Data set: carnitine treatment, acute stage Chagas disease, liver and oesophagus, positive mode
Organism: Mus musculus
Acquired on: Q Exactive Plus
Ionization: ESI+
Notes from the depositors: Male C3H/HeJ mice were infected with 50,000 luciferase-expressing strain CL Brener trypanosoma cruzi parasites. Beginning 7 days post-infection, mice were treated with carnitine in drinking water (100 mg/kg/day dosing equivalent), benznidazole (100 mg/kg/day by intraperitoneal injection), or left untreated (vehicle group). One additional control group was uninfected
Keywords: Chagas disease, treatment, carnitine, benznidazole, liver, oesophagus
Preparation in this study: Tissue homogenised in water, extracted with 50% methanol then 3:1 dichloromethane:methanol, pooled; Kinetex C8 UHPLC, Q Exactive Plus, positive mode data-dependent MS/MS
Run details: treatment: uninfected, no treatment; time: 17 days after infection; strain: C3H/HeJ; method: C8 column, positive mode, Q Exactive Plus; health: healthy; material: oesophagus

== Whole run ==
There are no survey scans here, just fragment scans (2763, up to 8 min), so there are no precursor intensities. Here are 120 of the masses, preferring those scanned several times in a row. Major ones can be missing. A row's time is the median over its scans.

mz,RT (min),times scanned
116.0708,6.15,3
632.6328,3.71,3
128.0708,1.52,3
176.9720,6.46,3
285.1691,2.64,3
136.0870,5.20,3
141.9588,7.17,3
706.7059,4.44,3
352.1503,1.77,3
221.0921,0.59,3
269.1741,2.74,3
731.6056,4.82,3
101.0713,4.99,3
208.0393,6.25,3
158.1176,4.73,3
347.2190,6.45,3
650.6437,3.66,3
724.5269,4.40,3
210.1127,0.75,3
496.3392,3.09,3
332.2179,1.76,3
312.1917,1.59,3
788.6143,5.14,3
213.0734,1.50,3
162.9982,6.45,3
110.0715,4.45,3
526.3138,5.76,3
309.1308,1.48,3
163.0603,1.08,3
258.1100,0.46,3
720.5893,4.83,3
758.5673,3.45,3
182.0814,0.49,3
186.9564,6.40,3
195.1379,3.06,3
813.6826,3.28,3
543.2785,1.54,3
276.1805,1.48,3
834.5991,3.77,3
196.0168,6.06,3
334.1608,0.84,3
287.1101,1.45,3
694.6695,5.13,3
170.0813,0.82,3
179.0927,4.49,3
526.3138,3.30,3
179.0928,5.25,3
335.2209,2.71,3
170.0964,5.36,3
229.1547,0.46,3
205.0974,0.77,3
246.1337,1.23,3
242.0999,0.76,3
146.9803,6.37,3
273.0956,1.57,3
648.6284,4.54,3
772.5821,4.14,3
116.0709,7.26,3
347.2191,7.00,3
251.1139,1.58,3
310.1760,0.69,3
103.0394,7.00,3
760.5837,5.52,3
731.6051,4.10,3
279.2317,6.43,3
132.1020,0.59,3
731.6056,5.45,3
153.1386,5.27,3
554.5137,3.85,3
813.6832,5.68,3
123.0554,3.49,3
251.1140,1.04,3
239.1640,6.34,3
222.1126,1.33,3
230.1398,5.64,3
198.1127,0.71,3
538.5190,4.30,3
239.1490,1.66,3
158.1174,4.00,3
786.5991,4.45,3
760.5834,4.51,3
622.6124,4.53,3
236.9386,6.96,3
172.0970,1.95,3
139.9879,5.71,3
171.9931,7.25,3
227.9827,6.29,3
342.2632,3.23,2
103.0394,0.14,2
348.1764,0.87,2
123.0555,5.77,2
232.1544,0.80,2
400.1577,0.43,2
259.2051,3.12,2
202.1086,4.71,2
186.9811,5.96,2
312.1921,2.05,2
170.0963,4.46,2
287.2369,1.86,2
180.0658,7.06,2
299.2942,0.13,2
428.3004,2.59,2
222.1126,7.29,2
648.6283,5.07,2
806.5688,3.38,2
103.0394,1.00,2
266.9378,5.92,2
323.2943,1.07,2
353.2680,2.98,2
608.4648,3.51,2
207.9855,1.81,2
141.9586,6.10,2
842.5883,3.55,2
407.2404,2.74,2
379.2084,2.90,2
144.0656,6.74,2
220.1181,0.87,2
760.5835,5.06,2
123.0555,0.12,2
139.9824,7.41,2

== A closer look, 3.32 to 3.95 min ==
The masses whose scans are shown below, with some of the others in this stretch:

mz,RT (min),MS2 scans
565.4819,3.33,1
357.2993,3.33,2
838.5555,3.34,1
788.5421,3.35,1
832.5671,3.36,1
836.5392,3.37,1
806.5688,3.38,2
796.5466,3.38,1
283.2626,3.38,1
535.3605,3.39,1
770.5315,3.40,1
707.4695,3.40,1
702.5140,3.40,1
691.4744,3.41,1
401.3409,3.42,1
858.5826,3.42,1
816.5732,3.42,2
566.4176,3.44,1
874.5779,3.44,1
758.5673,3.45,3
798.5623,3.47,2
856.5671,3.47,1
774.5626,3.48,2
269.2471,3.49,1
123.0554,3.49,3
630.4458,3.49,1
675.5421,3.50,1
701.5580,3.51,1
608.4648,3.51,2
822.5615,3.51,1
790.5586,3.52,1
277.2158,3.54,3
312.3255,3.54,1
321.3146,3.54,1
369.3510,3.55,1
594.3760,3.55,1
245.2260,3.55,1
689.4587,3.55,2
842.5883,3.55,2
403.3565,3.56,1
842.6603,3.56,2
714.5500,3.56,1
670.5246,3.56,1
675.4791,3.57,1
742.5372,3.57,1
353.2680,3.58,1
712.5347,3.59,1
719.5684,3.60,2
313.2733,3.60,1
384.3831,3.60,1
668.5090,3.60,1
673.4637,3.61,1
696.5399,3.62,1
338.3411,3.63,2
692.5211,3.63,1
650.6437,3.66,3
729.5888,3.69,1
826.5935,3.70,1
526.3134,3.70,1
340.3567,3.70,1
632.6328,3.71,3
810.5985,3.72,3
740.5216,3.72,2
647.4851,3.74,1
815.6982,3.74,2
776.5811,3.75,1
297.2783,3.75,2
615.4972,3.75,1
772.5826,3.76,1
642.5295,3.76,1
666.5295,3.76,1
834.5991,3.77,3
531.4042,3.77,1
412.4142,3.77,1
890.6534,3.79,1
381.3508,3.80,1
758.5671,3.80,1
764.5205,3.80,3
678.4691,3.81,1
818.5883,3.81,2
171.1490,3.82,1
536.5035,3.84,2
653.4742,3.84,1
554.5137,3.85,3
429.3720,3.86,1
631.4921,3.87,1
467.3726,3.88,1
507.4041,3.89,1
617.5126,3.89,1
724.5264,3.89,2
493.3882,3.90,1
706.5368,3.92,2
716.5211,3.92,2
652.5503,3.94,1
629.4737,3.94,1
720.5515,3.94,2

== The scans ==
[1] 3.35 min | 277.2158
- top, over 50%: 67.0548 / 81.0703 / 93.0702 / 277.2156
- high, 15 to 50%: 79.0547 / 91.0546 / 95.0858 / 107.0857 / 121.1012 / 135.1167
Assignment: The ion is C18H29O2+. Estimated probability 1.00.
Annotated peaks:
  67.0548: C5H7+
  79.0547: C6H7+
  81.0703: C6H9+
  91.0546: C7H7+
  93.0702: C7H9+
  95.0858: C7H11+
  107.0857: C8H11+
  135.1167: C10H15+
  277.2156: C18H29O2+ (precursor)

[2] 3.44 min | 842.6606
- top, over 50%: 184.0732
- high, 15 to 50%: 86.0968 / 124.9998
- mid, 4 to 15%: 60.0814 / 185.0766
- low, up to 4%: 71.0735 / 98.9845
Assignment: Level 3: PC 40:2 | C48H92NO8P | [M+H]+. Sum composition; the individual chains are not resolved.
Annotated peaks:
  60.0814: C3H10N+
  86.0968: C5H12N+
  124.9998: C2H6O4P+
  184.0732: C5H15NO4P+

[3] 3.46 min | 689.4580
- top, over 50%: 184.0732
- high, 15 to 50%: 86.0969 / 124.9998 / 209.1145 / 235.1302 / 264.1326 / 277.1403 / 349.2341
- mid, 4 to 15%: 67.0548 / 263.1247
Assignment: By mass alone: 86.0969 C5H12N+, 67.0548 C5H7+.

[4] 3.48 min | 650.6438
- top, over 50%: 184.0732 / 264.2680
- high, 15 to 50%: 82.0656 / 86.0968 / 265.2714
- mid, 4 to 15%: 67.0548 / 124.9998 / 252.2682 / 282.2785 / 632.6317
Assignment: The fragments point to ceramide: Cer 18:1;O2/24:0, C42H83NO3, [M+H]+. Double-bond positions are not determined.
Annotated peaks:
  67.0548: C5H7+
  82.0656: C5H8N+
  252.2682: C17H34N+
  264.2680: C18H34N+

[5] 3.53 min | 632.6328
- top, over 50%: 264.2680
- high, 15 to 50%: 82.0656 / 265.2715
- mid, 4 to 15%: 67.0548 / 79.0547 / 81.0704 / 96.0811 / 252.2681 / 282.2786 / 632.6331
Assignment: Appears at about the same time as scan 4, and together they fit one molecule, C42H83NO3, as [M+H]+ there and [M+H-H2O]+ here. Cer 18:1;O2/24:0, C42H83NO3, [M+H-H2O]+; ceramide by its class-specific fragments.
Annotated peaks:
  67.0548: C5H7+
  79.0547: C6H7+
  81.0704: C6H9+
  82.0656: C5H8N+
  96.0811: C6H10N+
  252.2681: C17H34N+
  264.2680: C18H34N+
  282.2786: C18H36NO+
  632.6331: C42H82NO2+ (precursor)

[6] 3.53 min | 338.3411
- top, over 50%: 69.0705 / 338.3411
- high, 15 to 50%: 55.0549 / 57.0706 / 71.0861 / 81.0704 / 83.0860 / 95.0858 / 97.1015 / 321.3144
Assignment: FA 22:1 amide, C22H43NO, [M+H]+ (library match).
Annotated peaks:
  55.0549: C4H7+
  57.0706: C4H9+
  69.0705: C5H9+
  71.0861: C5H11+
  81.0704: C6H9+
  83.0860: C6H11+
  95.0858: C7H11+
  97.1015: C7H13+
  338.3411: C22H44NO+ (precursor)

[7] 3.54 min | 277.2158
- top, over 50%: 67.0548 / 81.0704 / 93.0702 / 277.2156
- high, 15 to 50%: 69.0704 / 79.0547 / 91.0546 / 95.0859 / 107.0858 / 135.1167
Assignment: The ion is C18H29O2+. Possibly formed in the source. Estimated probability 1.00.
Annotated peaks:
  67.0548: C5H7+
  69.0704: C5H9+
  79.0547: C6H7+
  81.0704: C6H9+
  91.0546: C7H7+
  93.0702: C7H9+
  95.0859: C7H11+
  107.0858: C8H11+
  135.1167: C10H15+
  277.2156: C18H29O2+ (precursor)

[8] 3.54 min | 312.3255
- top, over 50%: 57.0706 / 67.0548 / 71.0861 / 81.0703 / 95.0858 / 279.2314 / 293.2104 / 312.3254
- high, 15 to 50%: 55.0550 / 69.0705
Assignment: Ion C20H42NO+, likely [M+NH4]+ of C20H38O; structure open. Estimated probability 0.83.
Annotated peaks:
  55.0550: C4H7+
  57.0706: C4H9+
  67.0548: C5H7+
  69.0705: C5H9+
  71.0861: C5H11+
  81.0703: C6H9+
  95.0858: C7H11+
  312.3254: C20H42NO+ (precursor)

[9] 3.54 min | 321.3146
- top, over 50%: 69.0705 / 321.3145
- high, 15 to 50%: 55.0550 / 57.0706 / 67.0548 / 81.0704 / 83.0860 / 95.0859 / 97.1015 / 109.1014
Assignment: The ion is C22H41O+. Estimated probability 1.00.
Annotated peaks:
  55.0550: C4H7+
  57.0706: C4H9+
  67.0548: C5H7+
  69.0705: C5H9+
  81.0704: C6H9+
  83.0860: C6H11+
  95.0859: C7H11+
  97.1015: C7H13+
  109.1014: C8H13+
  321.3145: C22H41O+ (precursor)

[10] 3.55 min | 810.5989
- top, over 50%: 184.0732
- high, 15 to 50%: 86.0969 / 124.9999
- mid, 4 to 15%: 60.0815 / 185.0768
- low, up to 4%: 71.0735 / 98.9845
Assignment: Lipid: PC 38:4 (C46H84NO8P, [M+H]+). Sum composition; the individual chains are not resolved.
Annotated peaks:
  60.0815: C3H10N+
  86.0969: C5H12N+
  124.9999: C2H6O4P+
  184.0732: C5H15NO4P+

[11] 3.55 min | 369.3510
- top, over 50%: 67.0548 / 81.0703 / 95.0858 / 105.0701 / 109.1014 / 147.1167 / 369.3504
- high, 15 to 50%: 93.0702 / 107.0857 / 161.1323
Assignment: The ion is C27H45+. Estimated probability 1.00. Class: Steroids and steroid derivatives.
Annotated peaks:
  67.0548: C5H7+
  81.0703: C6H9+
  93.0702: C7H9+
  95.0858: C7H11+
  105.0701: C8H9+
  107.0857: C8H11+
  109.1014: C8H13+
  147.1167: C11H15+
  161.1323: C12H17+
  369.3504: C27H45+ (precursor)

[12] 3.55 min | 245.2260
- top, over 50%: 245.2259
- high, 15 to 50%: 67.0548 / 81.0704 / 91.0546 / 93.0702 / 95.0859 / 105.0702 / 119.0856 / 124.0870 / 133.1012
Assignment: By mass alone: 133.1012 C10H13+, 119.0856 C9H11+, 105.0702 C8H9+, 95.0859 C7H11+, 93.0702 C7H9+, 91.0546 C7H7+, 81.0704 C6H9+, 67.0548 C5H7+.

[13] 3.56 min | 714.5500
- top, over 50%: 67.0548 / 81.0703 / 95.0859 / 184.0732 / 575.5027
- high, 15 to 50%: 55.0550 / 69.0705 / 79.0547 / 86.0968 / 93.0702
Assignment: By mass alone: 95.0859 C7H11+, 93.0702 C7H9+, 86.0968 C5H12N+, 81.0703 C6H9+, 79.0547 C6H7+, 69.0705 C5H9+, 67.0548 C5H7+, 55.0550 C4H7+.

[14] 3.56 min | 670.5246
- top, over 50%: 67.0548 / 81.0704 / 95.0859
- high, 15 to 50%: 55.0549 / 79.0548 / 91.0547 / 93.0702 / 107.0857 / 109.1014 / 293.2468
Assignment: Ion C38H72NO8+, likely [M+NH4]+ of C38H68O8; structure open. Estimated probability 0.75.
Annotated peaks:
  55.0549: C4H7+
  67.0548: C5H7+
  79.0548: C6H7+
  81.0704: C6H9+
  91.0547: C7H7+
  93.0702: C7H9+
  95.0859: C7H11+
  107.0857: C8H11+
  109.1014: C8H13+
  293.2468: C19H33O2+

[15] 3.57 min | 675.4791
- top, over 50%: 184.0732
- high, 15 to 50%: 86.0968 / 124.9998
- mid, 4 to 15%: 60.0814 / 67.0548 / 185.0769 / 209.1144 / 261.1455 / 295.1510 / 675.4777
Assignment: Comes out with scan 14, and together they fit one molecule, C38H68O8, as [M+NH4]+ there and [M+Na]+ here. Going by this scan only: By mass alone: 86.0968 C5H12N+, 60.0814 C3H10N+.

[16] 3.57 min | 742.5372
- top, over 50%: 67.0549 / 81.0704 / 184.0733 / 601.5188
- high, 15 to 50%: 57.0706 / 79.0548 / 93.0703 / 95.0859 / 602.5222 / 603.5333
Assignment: The ion is C41H77NO8P+. Estimated probability 1.00.
Annotated peaks:
  57.0706: C4H9+
  67.0549: C5H7+
  79.0548: C6H7+
  81.0704: C6H9+
  93.0703: C7H9+
  95.0859: C7H11+
  184.0733: C5H15NO4P+
  601.5188: C39H69O4+
  603.5333: C39H71O4+

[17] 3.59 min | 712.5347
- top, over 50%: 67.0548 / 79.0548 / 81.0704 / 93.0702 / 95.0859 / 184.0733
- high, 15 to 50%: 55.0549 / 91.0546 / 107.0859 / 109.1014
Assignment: Candidate ion formulas, none certain: C40H74NO9+, score 0.84. If right, neutral C40H73NO9, [M+H]+. If C40H74NO9+: assigned product ions: 109.1014 C8H13+, 107.0859 C8H11+, 95.0859 C7H11+, 93.0702 C7H9+, 91.0546 C7H7+, 81.0704 C6H9+, 79.0548 C6H7+, 67.0548 C5H7+, 55.0549 C4H7+.

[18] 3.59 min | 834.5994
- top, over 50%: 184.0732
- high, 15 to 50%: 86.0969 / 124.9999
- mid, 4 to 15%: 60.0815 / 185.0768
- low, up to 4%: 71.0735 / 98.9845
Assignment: Fragments are those of a phosphatidylcholine. Mass fits PC 40:6, C48H84NO8P, as [M+H]+.
Annotated peaks:
  60.0815: C3H10N+
  86.0969: C5H12N+
  124.9999: C2H6O4P+
  184.0732: C5H15NO4P+

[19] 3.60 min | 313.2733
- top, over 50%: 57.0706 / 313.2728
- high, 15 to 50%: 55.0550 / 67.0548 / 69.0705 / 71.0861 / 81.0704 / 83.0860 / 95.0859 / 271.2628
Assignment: The ion is C19H37O3+. Possibly formed in the source. Estimated probability 1.00.
Annotated peaks:
  55.0550: C4H7+
  57.0706: C4H9+
  67.0548: C5H7+
  69.0705: C5H9+
  71.0861: C5H11+
  81.0704: C6H9+
  83.0860: C6H11+
  95.0859: C7H11+
  271.2628: C17H35O2+
  313.2728: C19H37O3+ (precursor)

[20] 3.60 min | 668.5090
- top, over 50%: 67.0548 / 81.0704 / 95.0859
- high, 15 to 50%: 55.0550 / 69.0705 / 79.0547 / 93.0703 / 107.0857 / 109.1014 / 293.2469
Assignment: Tentative composition C38H70NO8+. Estimated probability 0.53.
Annotated peaks:
  55.0550: C4H7+
  67.0548: C5H7+
  69.0705: C5H9+
  79.0547: C6H7+
  81.0704: C6H9+
  93.0703: C7H9+
  95.0859: C7H11+
  107.0857: C8H11+
  109.1014: C8H13+
  293.2469: C19H33O2+

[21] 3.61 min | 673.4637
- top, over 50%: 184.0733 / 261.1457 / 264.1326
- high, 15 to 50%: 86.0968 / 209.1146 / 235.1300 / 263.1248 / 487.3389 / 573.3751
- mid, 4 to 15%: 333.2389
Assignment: By mass alone: 86.0968 C5H12N+.

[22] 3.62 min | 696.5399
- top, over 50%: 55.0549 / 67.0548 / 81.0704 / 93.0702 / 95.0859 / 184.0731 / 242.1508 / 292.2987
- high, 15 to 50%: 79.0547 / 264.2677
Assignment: Lipid: HexCer 34:3;O2 (C40H73NO8, [M+H]+).
Annotated peaks:
  55.0549: C4H7+
  67.0548: C5H7+
  79.0547: C6H7+
  81.0704: C6H9+
  93.0702: C7H9+
  95.0859: C7H11+

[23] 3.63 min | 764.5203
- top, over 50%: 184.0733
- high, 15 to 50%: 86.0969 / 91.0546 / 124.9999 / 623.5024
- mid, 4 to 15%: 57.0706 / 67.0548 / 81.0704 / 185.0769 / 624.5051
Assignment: The ion is C41H76NNaO8P+. Estimated probability 0.98. Class: Glycerophospholipids. This ion alone may not settle the call.
Annotated peaks:
  57.0706: C4H9+
  67.0548: C5H7+
  81.0704: C6H9+
  86.0969: C5H12N+
  91.0546: C7H7+
  623.5024: C39H68NaO4+

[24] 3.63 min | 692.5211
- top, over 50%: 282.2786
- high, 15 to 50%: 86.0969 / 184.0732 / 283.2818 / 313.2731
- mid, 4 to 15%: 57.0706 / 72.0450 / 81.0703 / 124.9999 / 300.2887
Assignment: Tentative composition C37H75NO8P+. Estimated probability 0.71.
Annotated peaks:
  57.0706: C4H9+
  72.0450: C3H6NO+
  81.0703: C6H9+
  86.0969: C5H12N+
  124.9999: C2H6O4P+
  184.0732: C5H15NO4P+
  282.2786: C18H36NO+
  313.2731: C19H37O3+

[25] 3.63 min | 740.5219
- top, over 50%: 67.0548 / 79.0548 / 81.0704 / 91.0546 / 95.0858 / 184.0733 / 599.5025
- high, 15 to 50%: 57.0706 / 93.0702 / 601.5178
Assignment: The ion is C41H75NO8P+. Estimated probability 0.99.
Annotated peaks:
  57.0706: C4H9+
  67.0548: C5H7+
  79.0548: C6H7+
  81.0704: C6H9+
  91.0546: C7H7+
  93.0702: C7H9+
  95.0858: C7H11+
  184.0733: C5H15NO4P+
  599.5025: C39H67O4+
  601.5178: C39H69O4+

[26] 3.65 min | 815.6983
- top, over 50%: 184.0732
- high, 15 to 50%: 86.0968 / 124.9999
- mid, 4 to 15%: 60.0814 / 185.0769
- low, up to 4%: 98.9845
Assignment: [M+H]+ of SM 42:1;O2, C47H95N2O6P (rule-based lipid annotation).
Annotated peaks:
  60.0814: C3H10N+
  86.0968: C5H12N+
  124.9999: C2H6O4P+
  184.0732: C5H15NO4P+

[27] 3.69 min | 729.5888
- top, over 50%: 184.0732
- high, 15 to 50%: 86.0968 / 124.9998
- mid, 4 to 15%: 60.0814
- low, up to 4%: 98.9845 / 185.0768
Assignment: Lipid: SM 36:2;O2 (C41H81N2O6P, [M+H]+). Sum composition; the individual chains are not resolved.
Annotated peaks:
  60.0814: C3H10N+
  86.0968: C5H12N+
  124.9998: C2H6O4P+
  184.0732: C5H15NO4P+

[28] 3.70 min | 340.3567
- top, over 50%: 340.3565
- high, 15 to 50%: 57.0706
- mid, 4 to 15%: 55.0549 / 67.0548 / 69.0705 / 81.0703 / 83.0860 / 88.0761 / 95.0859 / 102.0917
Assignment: Ion C22H46NO+, likely [M+H]+ of C22H45NO; structure open. Estimated probability 0.75.
Ranked candidates for C22H45NO [M+H]+:
  Docosanamide, CCCCCCCCCCCCCCCCCCCCCC(N)=O, p=23%
  none of these, p=77%
Annotated peaks:
  55.0549: C4H7+
  57.0706: C4H9+
  67.0548: C5H7+
  69.0705: C5H9+
  81.0703: C6H9+
  83.0860: C6H11+
  88.0761: C4H10NO+
  95.0859: C7H11+
  102.0917: C5H12NO+
  340.3565: C22H46NO+ (precursor)

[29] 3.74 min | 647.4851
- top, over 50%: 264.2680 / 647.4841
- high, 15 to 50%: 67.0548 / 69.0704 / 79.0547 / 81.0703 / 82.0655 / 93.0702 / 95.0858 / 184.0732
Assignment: By mass alone: 95.0858 C7H11+, 93.0702 C7H9+, 82.0655 C5H8N+, 81.0703 C6H9+, 79.0547 C6H7+, 69.0704 C5H9+, 67.0548 C5H7+.

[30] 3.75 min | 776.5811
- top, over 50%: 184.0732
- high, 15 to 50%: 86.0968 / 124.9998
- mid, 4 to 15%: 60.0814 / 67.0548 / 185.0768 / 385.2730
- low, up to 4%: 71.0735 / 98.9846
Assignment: Ion C42H83NO9P+, likely [M+H]+ of C42H82NO9P; structure open. Estimated probability 0.84. Class: Glycerophospholipids.
Annotated peaks:
  60.0814: C3H10N+
  67.0548: C5H7+
  86.0968: C5H12N+
  124.9998: C2H6O4P+
  184.0732: C5H15NO4P+

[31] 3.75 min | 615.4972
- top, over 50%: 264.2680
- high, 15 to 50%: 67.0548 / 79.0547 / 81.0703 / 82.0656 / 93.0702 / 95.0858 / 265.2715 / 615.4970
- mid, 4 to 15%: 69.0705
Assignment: The ion is C39H67O5+. A better scan would help confirm this. Estimated probability 0.96.
Annotated peaks:
  67.0548: C5H7+
  69.0705: C5H9+
  79.0547: C6H7+
  81.0703: C6H9+
  93.0702: C7H9+
  95.0858: C7H11+
  615.4970: C39H67O5+ (precursor)

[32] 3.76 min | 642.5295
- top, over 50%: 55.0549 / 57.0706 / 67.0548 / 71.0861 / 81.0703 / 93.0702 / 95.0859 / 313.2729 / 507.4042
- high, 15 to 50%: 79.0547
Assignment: By mass alone: 95.0859 C7H11+, 93.0702 C7H9+, 81.0703 C6H9+, 79.0547 C6H7+, 71.0861 C5H11+, 67.0548 C5H7+, 57.0706 C4H9+, 55.0549 C4H7+.

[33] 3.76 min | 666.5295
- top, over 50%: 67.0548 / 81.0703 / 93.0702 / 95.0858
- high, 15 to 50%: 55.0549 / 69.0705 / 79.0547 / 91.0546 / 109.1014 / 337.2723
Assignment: Candidate ion formulas, none certain: C39H72NO7+, score 0.88. If right, neutral C39H71NO7, [M+H]+. If C39H72NO7+: fragments: 109.1014 C8H13+, 95.0858 C7H11+, 93.0702 C7H9+, 91.0546 C7H7+, 81.0703 C6H9+, 79.0547 C6H7+, 69.0705 C5H9+, 67.0548 C5H7+, 55.0549 C4H7+.

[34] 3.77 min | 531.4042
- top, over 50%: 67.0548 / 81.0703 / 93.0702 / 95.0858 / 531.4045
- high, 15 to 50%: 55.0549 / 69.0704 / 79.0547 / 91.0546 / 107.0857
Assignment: The ion is C33H55O5+. Estimated probability 0.99.
Annotated peaks:
  55.0549: C4H7+
  67.0548: C5H7+
  69.0704: C5H9+
  79.0547: C6H7+
  81.0703: C6H9+
  91.0546: C7H7+
  93.0702: C7H9+
  95.0858: C7H11+
  107.0857: C8H11+
  531.4045: C33H55O5+ (precursor)

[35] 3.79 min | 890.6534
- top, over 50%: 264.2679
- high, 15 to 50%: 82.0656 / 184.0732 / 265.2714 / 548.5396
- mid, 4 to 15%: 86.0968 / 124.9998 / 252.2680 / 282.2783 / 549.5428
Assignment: By mass alone: 86.0968 C5H12N+, 82.0656 C5H8N+.

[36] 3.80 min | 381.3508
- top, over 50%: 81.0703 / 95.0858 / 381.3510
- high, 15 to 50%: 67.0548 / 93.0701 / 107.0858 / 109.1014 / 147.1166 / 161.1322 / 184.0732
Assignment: By mass alone: 161.1322 C12H17+, 147.1166 C11H15+, 109.1014 C8H13+, 107.0858 C8H11+, 95.0858 C7H11+, 93.0701 C7H9+, 81.0703 C6H9+, 67.0548 C5H7+.

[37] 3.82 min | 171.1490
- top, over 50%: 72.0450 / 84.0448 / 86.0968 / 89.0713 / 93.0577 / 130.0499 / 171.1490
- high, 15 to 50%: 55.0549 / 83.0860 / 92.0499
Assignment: Ion C9H19N2O+, likely [M+H]+ of C9H18N2O; structure open. Estimated probability 0.75.
Ranked candidates for C9H18N2O [M+H]+:
  3-Cyclohexyl-1,1-dimethylurea, CN(C)C(=O)NC1CCCCC1, p=40%
  none of these, p=60%
Annotated peaks:
  55.0549: C4H7+
  72.0450: C3H6NO+
  83.0860: C6H11+
  84.0448: C4H6NO+
  86.0968: C5H12N+
  89.0713: C3H9N2O+
  92.0499: C6H6N+
  93.0577: C6H7N+•
  171.1490: C9H19N2O+ (precursor)

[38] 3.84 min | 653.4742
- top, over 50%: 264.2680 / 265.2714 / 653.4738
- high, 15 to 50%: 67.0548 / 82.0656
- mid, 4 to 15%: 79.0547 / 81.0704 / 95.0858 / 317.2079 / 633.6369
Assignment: Tentative composition C39H66NaO6+. A better scan would help confirm this. Some main peaks are unassigned, so the spectrum may be mixed.

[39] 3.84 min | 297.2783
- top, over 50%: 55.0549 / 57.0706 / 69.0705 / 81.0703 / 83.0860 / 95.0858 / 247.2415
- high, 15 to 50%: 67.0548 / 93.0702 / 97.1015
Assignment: A weak lead: FA 18:1 methyl ester, C19H36O2, [M+H]+. Estimated probability 0.64.
Annotated peaks:
  55.0549: C4H7+
  57.0706: C4H9+
  67.0548: C5H7+
  69.0705: C5H9+
  81.0703: C6H9+
  83.0860: C6H11+
  93.0702: C7H9+
  95.0858: C7H11+
  97.1015: C7H13+
  247.2415: C18H31+

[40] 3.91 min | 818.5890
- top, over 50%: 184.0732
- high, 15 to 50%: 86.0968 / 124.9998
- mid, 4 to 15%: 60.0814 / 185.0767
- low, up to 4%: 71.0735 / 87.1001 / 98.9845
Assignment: A weak lead: PC 36:2;O2, C44H84NO10P, [M+H]+. Estimated probability 0.68.
Annotated peaks:
  60.0814: C3H10N+
  86.0968: C5H12N+
  124.9998: C2H6O4P+
  184.0732: C5H15NO4P+

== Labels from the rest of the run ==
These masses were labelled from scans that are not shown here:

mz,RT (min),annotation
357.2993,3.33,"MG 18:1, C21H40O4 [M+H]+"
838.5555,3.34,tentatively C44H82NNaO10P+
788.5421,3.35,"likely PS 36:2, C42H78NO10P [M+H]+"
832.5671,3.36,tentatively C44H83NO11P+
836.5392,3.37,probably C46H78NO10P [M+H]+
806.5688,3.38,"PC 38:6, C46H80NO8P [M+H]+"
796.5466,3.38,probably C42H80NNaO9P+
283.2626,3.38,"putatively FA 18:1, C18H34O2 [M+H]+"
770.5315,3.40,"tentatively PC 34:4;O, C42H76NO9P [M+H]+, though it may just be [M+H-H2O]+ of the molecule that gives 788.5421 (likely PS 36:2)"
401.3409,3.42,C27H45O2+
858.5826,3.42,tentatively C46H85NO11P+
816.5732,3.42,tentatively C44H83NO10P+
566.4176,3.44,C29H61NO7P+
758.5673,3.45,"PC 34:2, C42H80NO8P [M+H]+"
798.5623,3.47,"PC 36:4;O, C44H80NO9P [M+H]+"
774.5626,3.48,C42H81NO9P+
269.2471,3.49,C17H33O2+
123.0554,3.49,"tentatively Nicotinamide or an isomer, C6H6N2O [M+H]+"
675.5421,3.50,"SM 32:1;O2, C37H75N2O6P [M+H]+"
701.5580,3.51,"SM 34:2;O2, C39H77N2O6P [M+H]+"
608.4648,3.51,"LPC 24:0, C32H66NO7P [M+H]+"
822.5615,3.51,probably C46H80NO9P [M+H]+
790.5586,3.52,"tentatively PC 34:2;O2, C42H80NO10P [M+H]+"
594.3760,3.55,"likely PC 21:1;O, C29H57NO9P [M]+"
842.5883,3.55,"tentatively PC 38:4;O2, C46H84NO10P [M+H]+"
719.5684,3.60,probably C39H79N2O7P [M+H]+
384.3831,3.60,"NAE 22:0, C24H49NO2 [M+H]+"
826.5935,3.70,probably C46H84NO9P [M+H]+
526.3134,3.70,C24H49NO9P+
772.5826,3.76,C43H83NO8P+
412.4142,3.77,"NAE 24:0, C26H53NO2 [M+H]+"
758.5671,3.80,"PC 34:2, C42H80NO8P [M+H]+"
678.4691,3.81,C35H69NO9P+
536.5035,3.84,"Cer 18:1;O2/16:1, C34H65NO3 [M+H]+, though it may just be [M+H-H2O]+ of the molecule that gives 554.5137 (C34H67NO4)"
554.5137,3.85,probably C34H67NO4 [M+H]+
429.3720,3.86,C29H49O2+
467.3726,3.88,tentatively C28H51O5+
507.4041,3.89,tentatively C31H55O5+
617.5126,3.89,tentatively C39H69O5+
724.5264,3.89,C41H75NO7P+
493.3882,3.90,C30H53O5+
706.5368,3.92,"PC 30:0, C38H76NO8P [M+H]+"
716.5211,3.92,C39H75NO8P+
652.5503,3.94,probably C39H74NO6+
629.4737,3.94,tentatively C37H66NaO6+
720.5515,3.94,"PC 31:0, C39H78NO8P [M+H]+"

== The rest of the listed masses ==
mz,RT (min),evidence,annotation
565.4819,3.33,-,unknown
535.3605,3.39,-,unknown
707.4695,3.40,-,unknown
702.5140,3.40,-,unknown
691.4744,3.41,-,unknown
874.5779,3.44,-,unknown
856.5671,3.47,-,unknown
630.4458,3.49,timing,probably [M+Na]+ of the molecule that gives 608.4648 (LPC 24:0)
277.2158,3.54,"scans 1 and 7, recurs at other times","C18H29O2+ (perhaps background, or a peak's tail)"
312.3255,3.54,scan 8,probably C20H38O [M+NH4]+
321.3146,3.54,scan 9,C22H41O+
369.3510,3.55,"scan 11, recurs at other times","C27H45+ (perhaps background, or a peak's tail)"
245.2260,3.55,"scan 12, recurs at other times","unknown (perhaps background, or a peak's tail)"
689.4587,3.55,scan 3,unknown
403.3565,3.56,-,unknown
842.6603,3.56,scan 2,"PC 40:2, C48H92NO8P [M+H]+"
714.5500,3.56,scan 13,unknown
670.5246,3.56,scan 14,probably C38H68O8 [M+NH4]+
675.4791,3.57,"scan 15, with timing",probably [M+Na]+ of the molecule that gives 670.5246 (C38H68O8)
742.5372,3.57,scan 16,C41H77NO8P+
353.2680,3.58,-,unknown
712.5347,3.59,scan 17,unknown
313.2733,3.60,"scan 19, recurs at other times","C19H37O3+ (perhaps background, or a peak's tail)"
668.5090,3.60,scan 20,tentatively C38H70NO8+
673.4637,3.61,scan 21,unknown
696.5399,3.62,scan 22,"HexCer 34:3;O2, C40H73NO8 [M+H]+"
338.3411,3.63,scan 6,"putatively FA 22:1 amide, C22H43NO [M+H]+, usually a lab contaminant"
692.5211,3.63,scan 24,tentatively C37H75NO8P+
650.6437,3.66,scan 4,"Cer 18:1;O2/24:0, C42H83NO3 [M+H]+"
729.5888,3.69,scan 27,"SM 36:2;O2, C41H81N2O6P [M+H]+"
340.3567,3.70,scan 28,probably C22H45NO [M+H]+
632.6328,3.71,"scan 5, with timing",probably [M+H-H2O]+ of the molecule that gives 650.6437 (Cer 18:1;O2/24:0)
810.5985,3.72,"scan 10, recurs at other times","PC 38:4, C46H84NO8P [M+H]+ (perhaps background, or a peak's tail)"
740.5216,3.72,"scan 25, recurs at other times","C41H75NO8P+ (perhaps background, or a peak's tail)"
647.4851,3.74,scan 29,unknown
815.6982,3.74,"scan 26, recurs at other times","SM 42:1;O2, C47H95N2O6P [M+H]+ (perhaps background, or a peak's tail)"
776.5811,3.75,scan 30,probably C42H82NO9P [M+H]+
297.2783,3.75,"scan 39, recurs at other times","tentatively FA 18:1 methyl ester, C19H36O2 [M+H]+ (perhaps background, or a peak's tail)"
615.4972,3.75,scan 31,probably C39H67O5+
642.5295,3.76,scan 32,unknown
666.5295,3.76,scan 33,unknown
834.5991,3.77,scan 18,"PC 40:6, C48H84NO8P [M+H]+"
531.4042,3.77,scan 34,C33H55O5+
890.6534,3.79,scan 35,unknown
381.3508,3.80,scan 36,unknown
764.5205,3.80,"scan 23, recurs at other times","probably C41H76NNaO8P+ (perhaps background, or a peak's tail)"
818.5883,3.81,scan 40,"tentatively PC 36:2;O2, C44H84NO10P [M+H]+"
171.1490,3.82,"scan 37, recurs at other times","probably C9H18N2O [M+H]+ (perhaps background, or a peak's tail)"
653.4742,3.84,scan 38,tentatively C39H66NaO6+ (the spectrum may be mixed)
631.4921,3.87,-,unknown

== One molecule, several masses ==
- At 3.51 min, 2 masses probably come from one molecule, LPC 24:0 (C32H66NO7P): 608.4648 [M+H]+ and 630.4458 [M+Na]+.
- At 3.56 min, 2 masses probably come from one molecule, C38H68O8: 670.5246 [M+NH4]+ and 675.4791 [M+Na]+.
- At 3.66 min, 2 masses probably come from one molecule, Cer 18:1;O2/24:0 (C42H83NO3): 650.6437 [M+H]+ and 632.6328 [M+H-H2O]+.